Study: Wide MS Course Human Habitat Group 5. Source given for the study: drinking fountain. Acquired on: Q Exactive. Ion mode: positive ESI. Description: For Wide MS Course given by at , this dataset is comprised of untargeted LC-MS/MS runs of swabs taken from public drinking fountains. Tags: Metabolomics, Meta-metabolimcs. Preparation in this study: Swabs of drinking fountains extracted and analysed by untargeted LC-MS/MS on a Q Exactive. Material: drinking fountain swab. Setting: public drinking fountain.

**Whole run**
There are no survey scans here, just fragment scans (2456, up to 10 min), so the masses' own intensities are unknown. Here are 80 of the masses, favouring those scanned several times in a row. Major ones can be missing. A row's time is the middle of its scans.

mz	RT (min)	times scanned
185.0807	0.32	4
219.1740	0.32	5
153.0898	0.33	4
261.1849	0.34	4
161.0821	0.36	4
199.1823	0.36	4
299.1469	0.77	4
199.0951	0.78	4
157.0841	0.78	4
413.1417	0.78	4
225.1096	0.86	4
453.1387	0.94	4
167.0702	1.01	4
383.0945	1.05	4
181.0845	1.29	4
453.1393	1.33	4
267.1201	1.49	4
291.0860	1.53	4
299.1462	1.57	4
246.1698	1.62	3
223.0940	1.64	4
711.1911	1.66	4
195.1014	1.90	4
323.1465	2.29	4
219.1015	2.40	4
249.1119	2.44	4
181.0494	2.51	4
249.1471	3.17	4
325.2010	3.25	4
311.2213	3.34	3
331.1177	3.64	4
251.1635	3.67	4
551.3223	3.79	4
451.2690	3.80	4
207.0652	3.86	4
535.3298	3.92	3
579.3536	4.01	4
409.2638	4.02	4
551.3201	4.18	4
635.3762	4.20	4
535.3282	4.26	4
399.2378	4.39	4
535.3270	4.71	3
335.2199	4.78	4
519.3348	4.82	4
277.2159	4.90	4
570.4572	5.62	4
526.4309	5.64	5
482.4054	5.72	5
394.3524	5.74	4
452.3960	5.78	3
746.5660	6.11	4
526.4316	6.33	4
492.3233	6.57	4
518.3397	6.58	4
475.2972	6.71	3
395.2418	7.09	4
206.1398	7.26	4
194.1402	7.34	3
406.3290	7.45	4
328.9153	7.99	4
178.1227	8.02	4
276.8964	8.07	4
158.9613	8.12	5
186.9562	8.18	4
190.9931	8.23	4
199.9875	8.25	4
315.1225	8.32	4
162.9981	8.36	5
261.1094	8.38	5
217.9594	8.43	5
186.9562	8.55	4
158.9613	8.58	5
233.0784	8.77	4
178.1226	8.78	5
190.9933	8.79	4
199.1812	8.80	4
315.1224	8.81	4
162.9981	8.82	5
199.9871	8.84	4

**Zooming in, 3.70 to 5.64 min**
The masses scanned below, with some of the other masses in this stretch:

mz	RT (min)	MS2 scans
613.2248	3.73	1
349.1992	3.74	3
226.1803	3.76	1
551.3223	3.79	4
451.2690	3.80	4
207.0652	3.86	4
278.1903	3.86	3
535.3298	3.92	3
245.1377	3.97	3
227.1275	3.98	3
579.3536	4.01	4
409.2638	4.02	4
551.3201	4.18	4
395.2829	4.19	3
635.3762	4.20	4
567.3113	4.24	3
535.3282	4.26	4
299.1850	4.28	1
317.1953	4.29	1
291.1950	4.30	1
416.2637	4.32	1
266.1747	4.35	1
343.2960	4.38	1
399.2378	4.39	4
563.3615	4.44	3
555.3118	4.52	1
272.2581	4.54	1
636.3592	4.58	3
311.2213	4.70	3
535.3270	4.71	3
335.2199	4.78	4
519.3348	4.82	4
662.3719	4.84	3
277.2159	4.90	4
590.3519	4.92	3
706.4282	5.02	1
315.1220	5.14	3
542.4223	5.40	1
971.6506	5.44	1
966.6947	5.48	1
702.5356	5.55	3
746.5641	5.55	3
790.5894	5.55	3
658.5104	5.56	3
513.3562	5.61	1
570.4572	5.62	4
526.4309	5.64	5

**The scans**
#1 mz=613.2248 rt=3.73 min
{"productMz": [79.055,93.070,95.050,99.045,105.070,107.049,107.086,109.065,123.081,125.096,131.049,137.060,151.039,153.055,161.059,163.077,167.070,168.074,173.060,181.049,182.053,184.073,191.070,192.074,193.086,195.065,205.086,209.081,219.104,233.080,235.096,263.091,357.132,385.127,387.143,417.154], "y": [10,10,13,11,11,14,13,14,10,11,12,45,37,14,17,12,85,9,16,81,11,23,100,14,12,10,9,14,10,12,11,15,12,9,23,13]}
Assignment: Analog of HDPP-syringaresinol (COc1cc(C(=O)C(CO)Oc2c(OC)cc(C3OCC4C(c5cc(OC)c(O)c(OC)c5)OCC34)cc2OC)cc(OC)c1O); mass difference -30.0106, -CH2O. (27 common, 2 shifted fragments) Ion C32H37O12+, neutral C32H36O12. Treat the relationship as a lead only.
Peak assignments: 107.049 = C7H7O+ | 131.049 = C9H7O+ | 137.060 = C8H9O2+ | 151.039 = C8H7O3+ | 153.055 = C8H9O3+ | 161.059 = C10H9O2+ | 167.070 = C9H11O3+ | 173.060 = C11H9O2+ | 181.049 = C9H9O4+ | 191.070 = C11H11O3+ | 193.086 = C11H13O3+ | 195.065 = C10H11O4+ | 205.086 = C12H13O3+ | 209.081 = C11H13O4+ | 233.080 = C13H13O4+ | 235.096 = C13H15O4+ | 263.091 = C14H15O5+ | 385.127 = C21H21O7+ | 387.143 = C21H23O7+ | 417.154 = C22H25O8+

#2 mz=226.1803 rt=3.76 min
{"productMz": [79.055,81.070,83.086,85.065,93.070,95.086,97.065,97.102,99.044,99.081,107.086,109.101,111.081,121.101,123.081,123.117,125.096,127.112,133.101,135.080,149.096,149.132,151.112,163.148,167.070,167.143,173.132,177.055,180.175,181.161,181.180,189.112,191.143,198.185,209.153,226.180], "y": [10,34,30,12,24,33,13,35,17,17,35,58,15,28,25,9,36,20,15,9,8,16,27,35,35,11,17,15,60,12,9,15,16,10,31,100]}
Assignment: Ion formula C13H24NO2+; adduct and structure open. Estimated probability 0.96.
Peak assignments: 79.055 = C6H7+ | 81.070 = C6H9+ | 83.086 = C6H11+ | 85.065 = C5H9O+ | 93.070 = C7H9+ | 95.086 = C7H11+ | 97.065 = C6H9O+ | 97.102 = C7H13+ | 99.044 = C5H7O2+ | 99.081 = C6H11O+ | 107.086 = C8H11+ | 109.101 = C8H13+ | 111.081 = C7H11O+ | 123.117 = C9H15+ | 127.112 = C8H15O+ (loss of C5H9NO) | 149.132 = C11H17+ (loss of C2H7NO2) | 151.112 = C10H15O+ (loss of C3H9NO) | 163.148 = C12H19+ (loss of CH5NO2) | 167.143 = C11H19O+ (loss of C2H5NO) | 173.132 = C13H17+ (loss of 2 H2O + NH3) | 180.175 = C12H22N+ (loss of CH2O2) | 191.143 = C13H19O+ (loss of H2O + NH3) | 198.185 = C12H24NO+ (loss of CO) | 209.153 = C13H21O2+ (loss of NH3) | 226.180 = C13H24NO2+ precursor

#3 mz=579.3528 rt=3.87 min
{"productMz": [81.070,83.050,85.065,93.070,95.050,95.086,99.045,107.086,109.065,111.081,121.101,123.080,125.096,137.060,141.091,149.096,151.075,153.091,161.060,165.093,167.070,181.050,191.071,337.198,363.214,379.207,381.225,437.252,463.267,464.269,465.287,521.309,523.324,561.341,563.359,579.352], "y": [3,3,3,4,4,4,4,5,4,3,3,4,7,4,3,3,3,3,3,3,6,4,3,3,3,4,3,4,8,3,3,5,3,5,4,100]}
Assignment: Best ion formula, uncertain: C32H51O9+. Estimated probability 0.84.
Peak assignments: 81.070 = C6H9+ | 83.050 = C5H7O+ | 85.065 = C5H9O+ | 93.070 = C7H9+ | 95.050 = C6H7O+ | 95.086 = C7H11+ | 99.045 = C5H7O2+ | 107.086 = C8H11+ | 109.065 = C7H9O+ | 111.081 = C7H11O+ | 137.060 = C8H9O2+ | 141.091 = C8H13O2+ | 151.075 = C9H11O2+ | 161.060 = C10H9O2+ | 167.070 = C9H11O3+ | 181.050 = C9H9O4+ | 191.071 = C11H11O3+ | 437.252 = C24H37O7+ | 463.267 = C26H39O7+ | 465.287 = C26H41O7+ | 521.309 = C29H45O8+ (loss of C3H6O) | 561.341 = C32H49O8+ (loss of H2O) | 579.352 = C32H51O9+ precursor

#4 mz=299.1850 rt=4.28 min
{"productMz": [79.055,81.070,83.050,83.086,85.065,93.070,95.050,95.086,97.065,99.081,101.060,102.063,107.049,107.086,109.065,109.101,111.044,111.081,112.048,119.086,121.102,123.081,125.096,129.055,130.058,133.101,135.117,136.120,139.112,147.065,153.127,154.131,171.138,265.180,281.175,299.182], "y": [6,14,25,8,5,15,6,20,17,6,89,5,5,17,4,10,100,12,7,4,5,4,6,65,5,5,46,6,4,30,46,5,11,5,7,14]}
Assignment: Ion formula C16H27O5+; adduct and structure open. Estimated probability 1.00.
Peak assignments: 79.055 = C6H7+ | 81.070 = C6H9+ | 83.050 = C5H7O+ | 83.086 = C6H11+ | 85.065 = C5H9O+ | 93.070 = C7H9+ | 95.050 = C6H7O+ | 95.086 = C7H11+ | 97.065 = C6H9O+ | 99.081 = C6H11O+ | 101.060 = C5H9O2+ | 107.049 = C7H7O+ | 107.086 = C8H11+ | 109.065 = C7H9O+ | 109.101 = C8H13+ | 111.044 = C6H7O2+ | 111.081 = C7H11O+ | 119.086 = C9H11+ | 129.055 = C6H9O3+ | 135.117 = C10H15+ | 139.112 = C9H15O+ | 147.065 = C6H11O4+ | 153.127 = C10H17O+ | 171.138 = C10H19O2+ | 281.175 = C16H25O4+ (loss of H2O) | 299.182 = C16H27O5+ precursor

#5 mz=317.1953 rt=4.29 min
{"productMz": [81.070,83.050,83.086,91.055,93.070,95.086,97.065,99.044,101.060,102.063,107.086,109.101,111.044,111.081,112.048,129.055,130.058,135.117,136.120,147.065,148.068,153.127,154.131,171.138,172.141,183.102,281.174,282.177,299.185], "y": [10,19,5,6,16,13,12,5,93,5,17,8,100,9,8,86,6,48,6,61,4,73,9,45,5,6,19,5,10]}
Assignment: Likely formula C16H28O6 ([M+H]+, ion C16H29O6+). Estimated probability 0.97.
Peak assignments: 81.070 = C6H9+ | 83.050 = C5H7O+ | 83.086 = C6H11+ | 91.055 = C7H7+ | 93.070 = C7H9+ | 95.086 = C7H11+ | 97.065 = C6H9O+ | 99.044 = C5H7O2+ | 101.060 = C5H9O2+ | 107.086 = C8H11+ | 109.101 = C8H13+ | 111.044 = C6H7O2+ | 111.081 = C7H11O+ | 129.055 = C6H9O3+ | 135.117 = C10H15+ | 147.065 = C6H11O4+ | 153.127 = C10H17O+ | 171.138 = C10H19O2+ | 183.102 = C10H15O3+ | 281.174 = C16H25O4+ (loss of 2 H2O) | 299.185 = C16H27O5+ (loss of H2O)

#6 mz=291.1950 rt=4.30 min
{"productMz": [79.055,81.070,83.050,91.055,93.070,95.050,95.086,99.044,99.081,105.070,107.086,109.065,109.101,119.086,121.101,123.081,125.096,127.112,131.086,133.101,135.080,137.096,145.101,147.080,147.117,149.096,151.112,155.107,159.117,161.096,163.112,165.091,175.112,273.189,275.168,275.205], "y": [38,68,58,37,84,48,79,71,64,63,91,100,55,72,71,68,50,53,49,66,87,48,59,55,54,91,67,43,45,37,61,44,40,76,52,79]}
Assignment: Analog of Normethandrone (CC1(O)CCC2C3CCC4=CC(=O)CCC4C3CCC21C); mass difference +1.9793, +O -CH2. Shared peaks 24, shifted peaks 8. Formula C18H26O3, [M+H]+. The formula is firmer than the structure.
Peak assignments: 79.055 = C6H7+ | 81.070 = C6H9+ | 83.050 = C5H7O+ | 91.055 = C7H7+ | 93.070 = C7H9+ | 95.050 = C6H7O+ | 95.086 = C7H11+ | 105.070 = C8H9+ | 107.086 = C8H11+ | 109.065 = C7H9O+ | 109.101 = C8H13+ | 119.086 = C9H11+ | 131.086 = C10H11+ | 137.096 = C9H13O+ | 145.101 = C11H13+ | 147.080 = C10H11O+ | 147.117 = C11H15+ | 151.112 = C10H15O+ | 159.117 = C12H15+ | 161.096 = C11H13O+ | 163.112 = C11H15O+ | 165.091 = C10H13O2+ | 175.112 = C12H15O+

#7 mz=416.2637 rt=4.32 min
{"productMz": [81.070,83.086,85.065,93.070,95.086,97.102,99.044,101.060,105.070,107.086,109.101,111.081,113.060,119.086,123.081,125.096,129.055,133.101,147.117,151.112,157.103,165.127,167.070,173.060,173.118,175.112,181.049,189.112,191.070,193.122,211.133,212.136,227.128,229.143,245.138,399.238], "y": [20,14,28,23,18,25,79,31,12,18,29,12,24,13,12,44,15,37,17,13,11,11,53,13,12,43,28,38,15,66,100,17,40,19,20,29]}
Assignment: Likely formula C21H34O7 ([M+NH4]+, ion C21H38NO7+). Estimated probability 0.96.
Peak assignments: 81.070 = C6H9+ | 83.086 = C6H11+ | 85.065 = C5H9O+ | 93.070 = C7H9+ | 95.086 = C7H11+ | 97.102 = C7H13+ | 99.044 = C5H7O2+ | 101.060 = C5H9O2+ | 105.070 = C8H9+ | 107.086 = C8H11+ | 109.101 = C8H13+ | 111.081 = C7H11O+ | 113.060 = C6H9O2+ | 119.086 = C9H11+ | 129.055 = C6H9O3+ | 147.117 = C11H15+ | 151.112 = C10H15O+ | 165.127 = C11H17O+ | 167.070 = C9H11O3+ | 173.060 = C11H9O2+ | 173.118 = C9H17O3+ | 175.112 = C12H15O+ | 181.049 = C9H9O4+ | 189.112 = C9H17O4+ | 191.070 = C11H11O3+ | 193.122 = C12H17O2+ | 211.133 = C12H19O3+ | 227.128 = C12H19O4+ | 229.143 = C12H21O4+ | 245.138 = C12H21O5+ | 399.238 = C21H35O7+ (loss of NH3)

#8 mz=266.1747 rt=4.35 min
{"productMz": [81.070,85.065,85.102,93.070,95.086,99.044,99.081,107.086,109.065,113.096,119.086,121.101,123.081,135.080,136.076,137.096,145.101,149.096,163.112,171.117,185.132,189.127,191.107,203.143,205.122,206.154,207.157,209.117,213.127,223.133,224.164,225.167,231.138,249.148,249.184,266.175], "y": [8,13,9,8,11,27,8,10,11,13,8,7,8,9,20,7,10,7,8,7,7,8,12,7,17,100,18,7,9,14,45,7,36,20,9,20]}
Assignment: Ion formula C15H24NO3+; adduct and structure open. Estimated probability 0.99.
Peak assignments: 81.070 = C6H9+ | 85.065 = C5H9O+ | 85.102 = C6H13+ | 93.070 = C7H9+ | 95.086 = C7H11+ | 99.044 = C5H7O2+ | 99.081 = C6H11O+ | 107.086 = C8H11+ | 109.065 = C7H9O+ | 113.096 = C7H13O+ | 119.086 = C9H11+ | 136.076 = C8H10NO+ | 137.096 = C9H13O+ | 145.101 = C11H13+ | 163.112 = C11H15O+ | 171.117 = C13H15+ | 185.132 = C14H17+ | 189.127 = C13H17O+ (loss of C2H7NO2) | 191.107 = C12H15O2+ (loss of C3H9NO) | 203.143 = C14H19O+ (loss of CH5NO2) | 205.122 = C13H17O2+ (loss of C2H7NO) | 206.154 = C13H20NO+ (loss of C2H4O2) | 209.117 = C12H17O3+ (loss of C3H7N) | 213.127 = C15H17O+ (loss of 2 H2O + NH3) | 223.133 = C13H19O3+ (loss of C2H5N) | 224.164 = C13H22NO2+ (loss of C2H2O) | 231.138 = C15H19O2+ (loss of H2O + NH3) | 249.148 = C15H21O3+ (loss of NH3) | 266.175 = C15H24NO3+ precursor

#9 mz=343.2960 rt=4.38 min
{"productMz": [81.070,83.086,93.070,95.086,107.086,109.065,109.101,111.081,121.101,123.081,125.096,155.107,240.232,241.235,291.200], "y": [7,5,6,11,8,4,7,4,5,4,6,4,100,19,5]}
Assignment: Ion formula C19H39N2O3+; adduct and structure open. Estimated probability 1.00.
Peak assignments: 81.070 = C6H9+ | 83.086 = C6H11+ | 93.070 = C7H9+ | 95.086 = C7H11+ | 107.086 = C8H11+ | 109.065 = C7H9O+ | 109.101 = C8H13+ | 111.081 = C7H11O+ | 155.107 = C9H15O2+ | 240.232 = C15H30NO+

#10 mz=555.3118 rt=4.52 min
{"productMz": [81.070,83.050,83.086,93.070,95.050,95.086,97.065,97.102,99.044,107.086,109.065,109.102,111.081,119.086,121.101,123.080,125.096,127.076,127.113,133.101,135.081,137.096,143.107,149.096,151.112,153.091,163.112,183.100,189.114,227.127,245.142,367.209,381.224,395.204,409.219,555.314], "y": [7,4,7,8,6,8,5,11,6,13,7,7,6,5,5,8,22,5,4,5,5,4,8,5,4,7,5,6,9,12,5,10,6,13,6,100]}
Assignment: Best ion formula, uncertain: C27H48NaO10+.
Peak assignments: 81.070 = C6H9+ | 83.050 = C5H7O+ | 83.086 = C6H11+ | 93.070 = C7H9+ | 95.050 = C6H7O+ | 95.086 = C7H11+ | 97.065 = C6H9O+ | 97.102 = C7H13+ | 99.044 = C5H7O2+ | 107.086 = C8H11+ | 109.065 = C7H9O+ | 109.102 = C8H13+ | 111.081 = C7H11O+ | 119.086 = C9H11+ | 127.076 = C7H11O2+ | 137.096 = C9H13O+ | 143.107 = C8H15O2+ | 151.112 = C10H15O+ | 163.112 = C11H15O+ | 227.127 = C12H19O4+ | 367.209 = C18H32NaO6+ | 381.224 = C19H34NaO6+ | 395.204 = C19H32NaO7+ | 409.219 = C20H34NaO7+ | 555.314 = C27H48NaO10+ precursor

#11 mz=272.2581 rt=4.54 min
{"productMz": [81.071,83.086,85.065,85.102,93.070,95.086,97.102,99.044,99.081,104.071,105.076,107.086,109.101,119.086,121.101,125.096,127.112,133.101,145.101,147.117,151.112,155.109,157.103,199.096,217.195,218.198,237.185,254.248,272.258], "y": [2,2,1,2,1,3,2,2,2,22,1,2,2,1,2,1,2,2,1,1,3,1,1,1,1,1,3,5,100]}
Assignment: Ion formula C16H34NO2+; adduct and structure open. Estimated probability 1.00.
Peak assignments: 81.071 = C6H9+ | 83.086 = C6H11+ | 85.065 = C5H9O+ | 85.102 = C6H13+ | 93.070 = C7H9+ | 95.086 = C7H11+ | 97.102 = C7H13+ | 99.044 = C5H7O2+ | 99.081 = C6H11O+ | 104.071 = C4H10NO2+ | 107.086 = C8H11+ | 109.101 = C8H13+ | 119.086 = C9H11+ | 127.112 = C8H15O+ | 147.117 = C11H15+ | 254.248 = C16H32NO+ (loss of H2O) | 272.258 = C16H34NO2+ precursor

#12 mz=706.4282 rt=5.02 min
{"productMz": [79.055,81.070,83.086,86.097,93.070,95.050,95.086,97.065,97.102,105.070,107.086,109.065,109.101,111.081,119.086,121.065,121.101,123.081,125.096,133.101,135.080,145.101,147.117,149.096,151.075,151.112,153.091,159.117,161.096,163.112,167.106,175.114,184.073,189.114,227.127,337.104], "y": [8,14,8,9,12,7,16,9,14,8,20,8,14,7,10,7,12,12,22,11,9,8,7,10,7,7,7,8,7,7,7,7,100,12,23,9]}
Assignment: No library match. Ranked ion formulas (unconfirmed): C35H65NO11P+ 0.41. Low-mass fragments fit 163.112 C11H15O+, 159.117 C12H15+, 151.112 C10H15O+, 147.117 C11H15+, 145.101 C11H13+, 121.065 C8H9O+, 119.086 C9H11+, 111.081 C7H11O+, 109.101 C8H13+, 109.065 C7H9O+, 107.086 C8H11+, 105.070 C8H9+, 97.102 C7H13+, 97.065 C6H9O+, 95.086 C7H11+, 95.050 C6H7O+, 93.070 C7H9+, 86.097 C5H12N+, 83.086 C6H11+, 81.070 C6H9+, 79.055 C6H7+.

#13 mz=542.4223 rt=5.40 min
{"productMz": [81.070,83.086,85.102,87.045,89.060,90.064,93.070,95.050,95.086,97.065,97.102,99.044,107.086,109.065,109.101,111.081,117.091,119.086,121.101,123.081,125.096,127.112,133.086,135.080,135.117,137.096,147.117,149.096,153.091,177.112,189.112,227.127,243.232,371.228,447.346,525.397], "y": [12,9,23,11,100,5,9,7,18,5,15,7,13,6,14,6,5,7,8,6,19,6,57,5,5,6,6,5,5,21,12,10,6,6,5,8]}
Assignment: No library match. No formula scored well. Low-mass fragments fit 147.117 C11H15+, 137.096 C9H13O+, 135.117 C10H15+, 127.112 C8H15O+, 119.086 C9H11+, 117.091 C6H13O2+, 111.081 C7H11O+, 109.101 C8H13+, 109.065 C7H9O+, 107.086 C8H11+, 99.044 C5H7O2+, 97.102 C7H13+, 95.086 C7H11+, 95.050 C6H7O+, 93.070 C7H9+, 89.060 C4H9O2+, 87.045 C4H7O2+, 85.102 C6H13+, 83.086 C6H11+, 81.070 C6H9+. Possible markers: 89.060 (polyethylene glycol unit).

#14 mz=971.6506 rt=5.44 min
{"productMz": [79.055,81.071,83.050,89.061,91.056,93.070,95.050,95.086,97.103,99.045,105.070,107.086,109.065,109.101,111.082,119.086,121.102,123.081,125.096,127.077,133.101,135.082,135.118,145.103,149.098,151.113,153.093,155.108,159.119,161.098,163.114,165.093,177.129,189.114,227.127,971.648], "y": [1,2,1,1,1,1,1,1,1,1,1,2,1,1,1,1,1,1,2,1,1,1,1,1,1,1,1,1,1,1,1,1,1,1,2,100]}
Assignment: Likely formula C47H96O18 ([M+Na]+, ion C47H96NaO18+). This ion alone may not settle the call. Estimated probability 0.85.
Peak assignments: 81.071 = C6H9+ | 93.070 = C7H9+ | 95.050 = C6H7O+ | 95.086 = C7H11+ | 105.070 = C8H9+ | 107.086 = C8H11+ | 109.065 = C7H9O+ | 109.101 = C8H13+ | 119.086 = C9H11+ | 227.127 = C12H19O4+ | 971.648 = C47H96NaO18+ precursor

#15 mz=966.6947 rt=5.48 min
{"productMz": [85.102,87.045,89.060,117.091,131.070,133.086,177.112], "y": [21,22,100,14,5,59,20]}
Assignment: Elutes with scan 14, and together they fit one molecule, C47H96O18, as [M+Na]+ there and [M+NH4]+ here. Tentatively CCCCCCCCCCCCCOCCOCCOCCOCCOCCOCCOCCOCCOCCOCCOCCOCCOCCOCCOCCOCCOCCO or a related isomer (C47H96O18, [M+NH4]+). Estimated probability 0.51.
Candidates for C47H96O18 [M+NH4]+, with the chance of each: CCCCCCCCCCCCCOCCOCCOCCOCCOCCOCCOCCOCCOCCOCCOCCOCCOCCOCCOCCOCCOCCO (0.30) | CC(C)CCCCCCCCCCOCCOCCOCCOCCOCCOCCOCCOCCOCCOCCOCCOCCOCCOCCOCCOCCOCCO (0.11) | other (0.59)
Peak assignments: 85.102 = C6H13+ | 87.045 = C4H7O2+ | 89.060 = C4H9O2+ | 117.091 = C6H13O2+ | 131.070 = C6H11O3+ | 177.112 = C8H17O4+

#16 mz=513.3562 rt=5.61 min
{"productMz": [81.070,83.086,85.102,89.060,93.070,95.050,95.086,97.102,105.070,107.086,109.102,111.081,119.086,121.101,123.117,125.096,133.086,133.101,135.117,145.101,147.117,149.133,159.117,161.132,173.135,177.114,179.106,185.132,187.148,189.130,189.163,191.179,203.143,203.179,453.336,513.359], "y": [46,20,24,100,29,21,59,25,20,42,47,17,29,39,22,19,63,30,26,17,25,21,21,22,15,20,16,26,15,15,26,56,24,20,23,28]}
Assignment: Likely formula C30H50O5 ([M+Na]+, ion C30H50NaO5+). Estimated probability 0.74.
Peak assignments: 81.070 = C6H9+ | 83.086 = C6H11+ | 85.102 = C6H13+ | 93.070 = C7H9+ | 95.050 = C6H7O+ | 95.086 = C7H11+ | 97.102 = C7H13+ | 105.070 = C8H9+ | 107.086 = C8H11+ | 109.102 = C8H13+ | 111.081 = C7H11O+ | 119.086 = C9H11+ | 123.117 = C9H15+ | 135.117 = C10H15+ | 145.101 = C11H13+ | 147.117 = C11H15+ | 149.133 = C11H17+ | 159.117 = C12H15+ | 161.132 = C12H17+ | 179.106 = C11H15O2+ | 185.132 = C14H17+ | 187.148 = C14H19+ | 189.163 = C14H21+ | 191.179 = C14H23+ | 203.143 = C14H19O+ | 203.179 = C15H23+ | 453.336 = C30H45O3+ | 513.359 = C30H50NaO5+ precursor

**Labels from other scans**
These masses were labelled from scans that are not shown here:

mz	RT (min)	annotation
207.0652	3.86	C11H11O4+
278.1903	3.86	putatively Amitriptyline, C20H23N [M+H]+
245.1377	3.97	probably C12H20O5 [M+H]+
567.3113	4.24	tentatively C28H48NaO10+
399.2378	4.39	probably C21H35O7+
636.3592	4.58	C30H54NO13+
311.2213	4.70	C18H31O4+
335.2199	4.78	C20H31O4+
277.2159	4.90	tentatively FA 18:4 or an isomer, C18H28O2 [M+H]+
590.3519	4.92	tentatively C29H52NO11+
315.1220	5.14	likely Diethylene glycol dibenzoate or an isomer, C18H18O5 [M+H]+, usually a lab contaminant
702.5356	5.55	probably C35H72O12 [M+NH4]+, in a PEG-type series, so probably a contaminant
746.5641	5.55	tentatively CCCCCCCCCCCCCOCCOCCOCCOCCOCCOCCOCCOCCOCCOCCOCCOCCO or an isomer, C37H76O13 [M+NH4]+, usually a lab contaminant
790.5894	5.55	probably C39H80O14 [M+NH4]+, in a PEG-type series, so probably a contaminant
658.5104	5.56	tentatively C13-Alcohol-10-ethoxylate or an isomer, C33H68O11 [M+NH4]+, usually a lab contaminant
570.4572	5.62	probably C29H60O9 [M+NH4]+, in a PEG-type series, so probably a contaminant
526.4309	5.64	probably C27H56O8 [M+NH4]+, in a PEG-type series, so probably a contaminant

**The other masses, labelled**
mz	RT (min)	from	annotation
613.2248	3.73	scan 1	C32H37O12+
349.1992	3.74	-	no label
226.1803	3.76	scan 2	C13H24NO2+
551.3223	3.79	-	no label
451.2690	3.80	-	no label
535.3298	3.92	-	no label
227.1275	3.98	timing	probably [M+H-H2O]+ of the molecule that gives 245.1377 (C12H20O5)
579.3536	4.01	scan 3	tentatively C32H51O9+
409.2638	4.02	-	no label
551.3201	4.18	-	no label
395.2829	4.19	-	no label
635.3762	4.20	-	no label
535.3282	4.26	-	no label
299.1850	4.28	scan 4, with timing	probably [M+H-H2O]+ of the molecule that gives 317.1953 (C16H28O6)
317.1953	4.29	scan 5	probably C16H28O6 [M+H]+
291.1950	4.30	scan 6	probably C18H26O3 [M+H]+
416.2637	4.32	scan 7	probably C21H34O7 [M+NH4]+
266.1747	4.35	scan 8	C15H24NO3+
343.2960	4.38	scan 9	C19H39N2O3+
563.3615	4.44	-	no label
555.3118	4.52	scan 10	tentatively C27H48NaO10+
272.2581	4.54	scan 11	C16H34NO2+
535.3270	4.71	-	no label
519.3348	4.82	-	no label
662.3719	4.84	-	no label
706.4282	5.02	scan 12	no label
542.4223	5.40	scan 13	no label
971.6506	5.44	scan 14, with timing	probably [M+Na]+ of the molecule that gives 966.6947 (C47H96O18), usually a lab contaminant
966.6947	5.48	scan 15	tentatively CCCCCCCCCCCCCOCCOCCOCCOCCOCCOCCOCCOCCOCCOCCOCCOCCOCCOCCOCCOCCOCCO or an isomer, C47H96O18 [M+NH4]+, usually a lab contaminant
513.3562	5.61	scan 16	probably C30H50O5 [M+Na]+

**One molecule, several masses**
- At 3.97 min, 2 masses probably come from one molecule, C12H20O5: 245.1377 [M+H]+ and 227.1275 [M+H-H2O]+.
- At 4.29 min, 2 masses probably come from one molecule, C16H28O6: 317.1953 [M+H]+ and 299.1850 [M+H-H2O]+.
- At 5.48 min, 2 masses probably come from one molecule, tentatively CCCCCCCCCCCCCOCCOCCOCCOCCOCCOCCOCCOCCOCCOCCOCCOCCOCCOCCOCCOCCOCCO or an isomer (C47H96O18), usually a lab contaminant: 966.6947 [M+NH4]+ and 971.6506 [M+Na]+.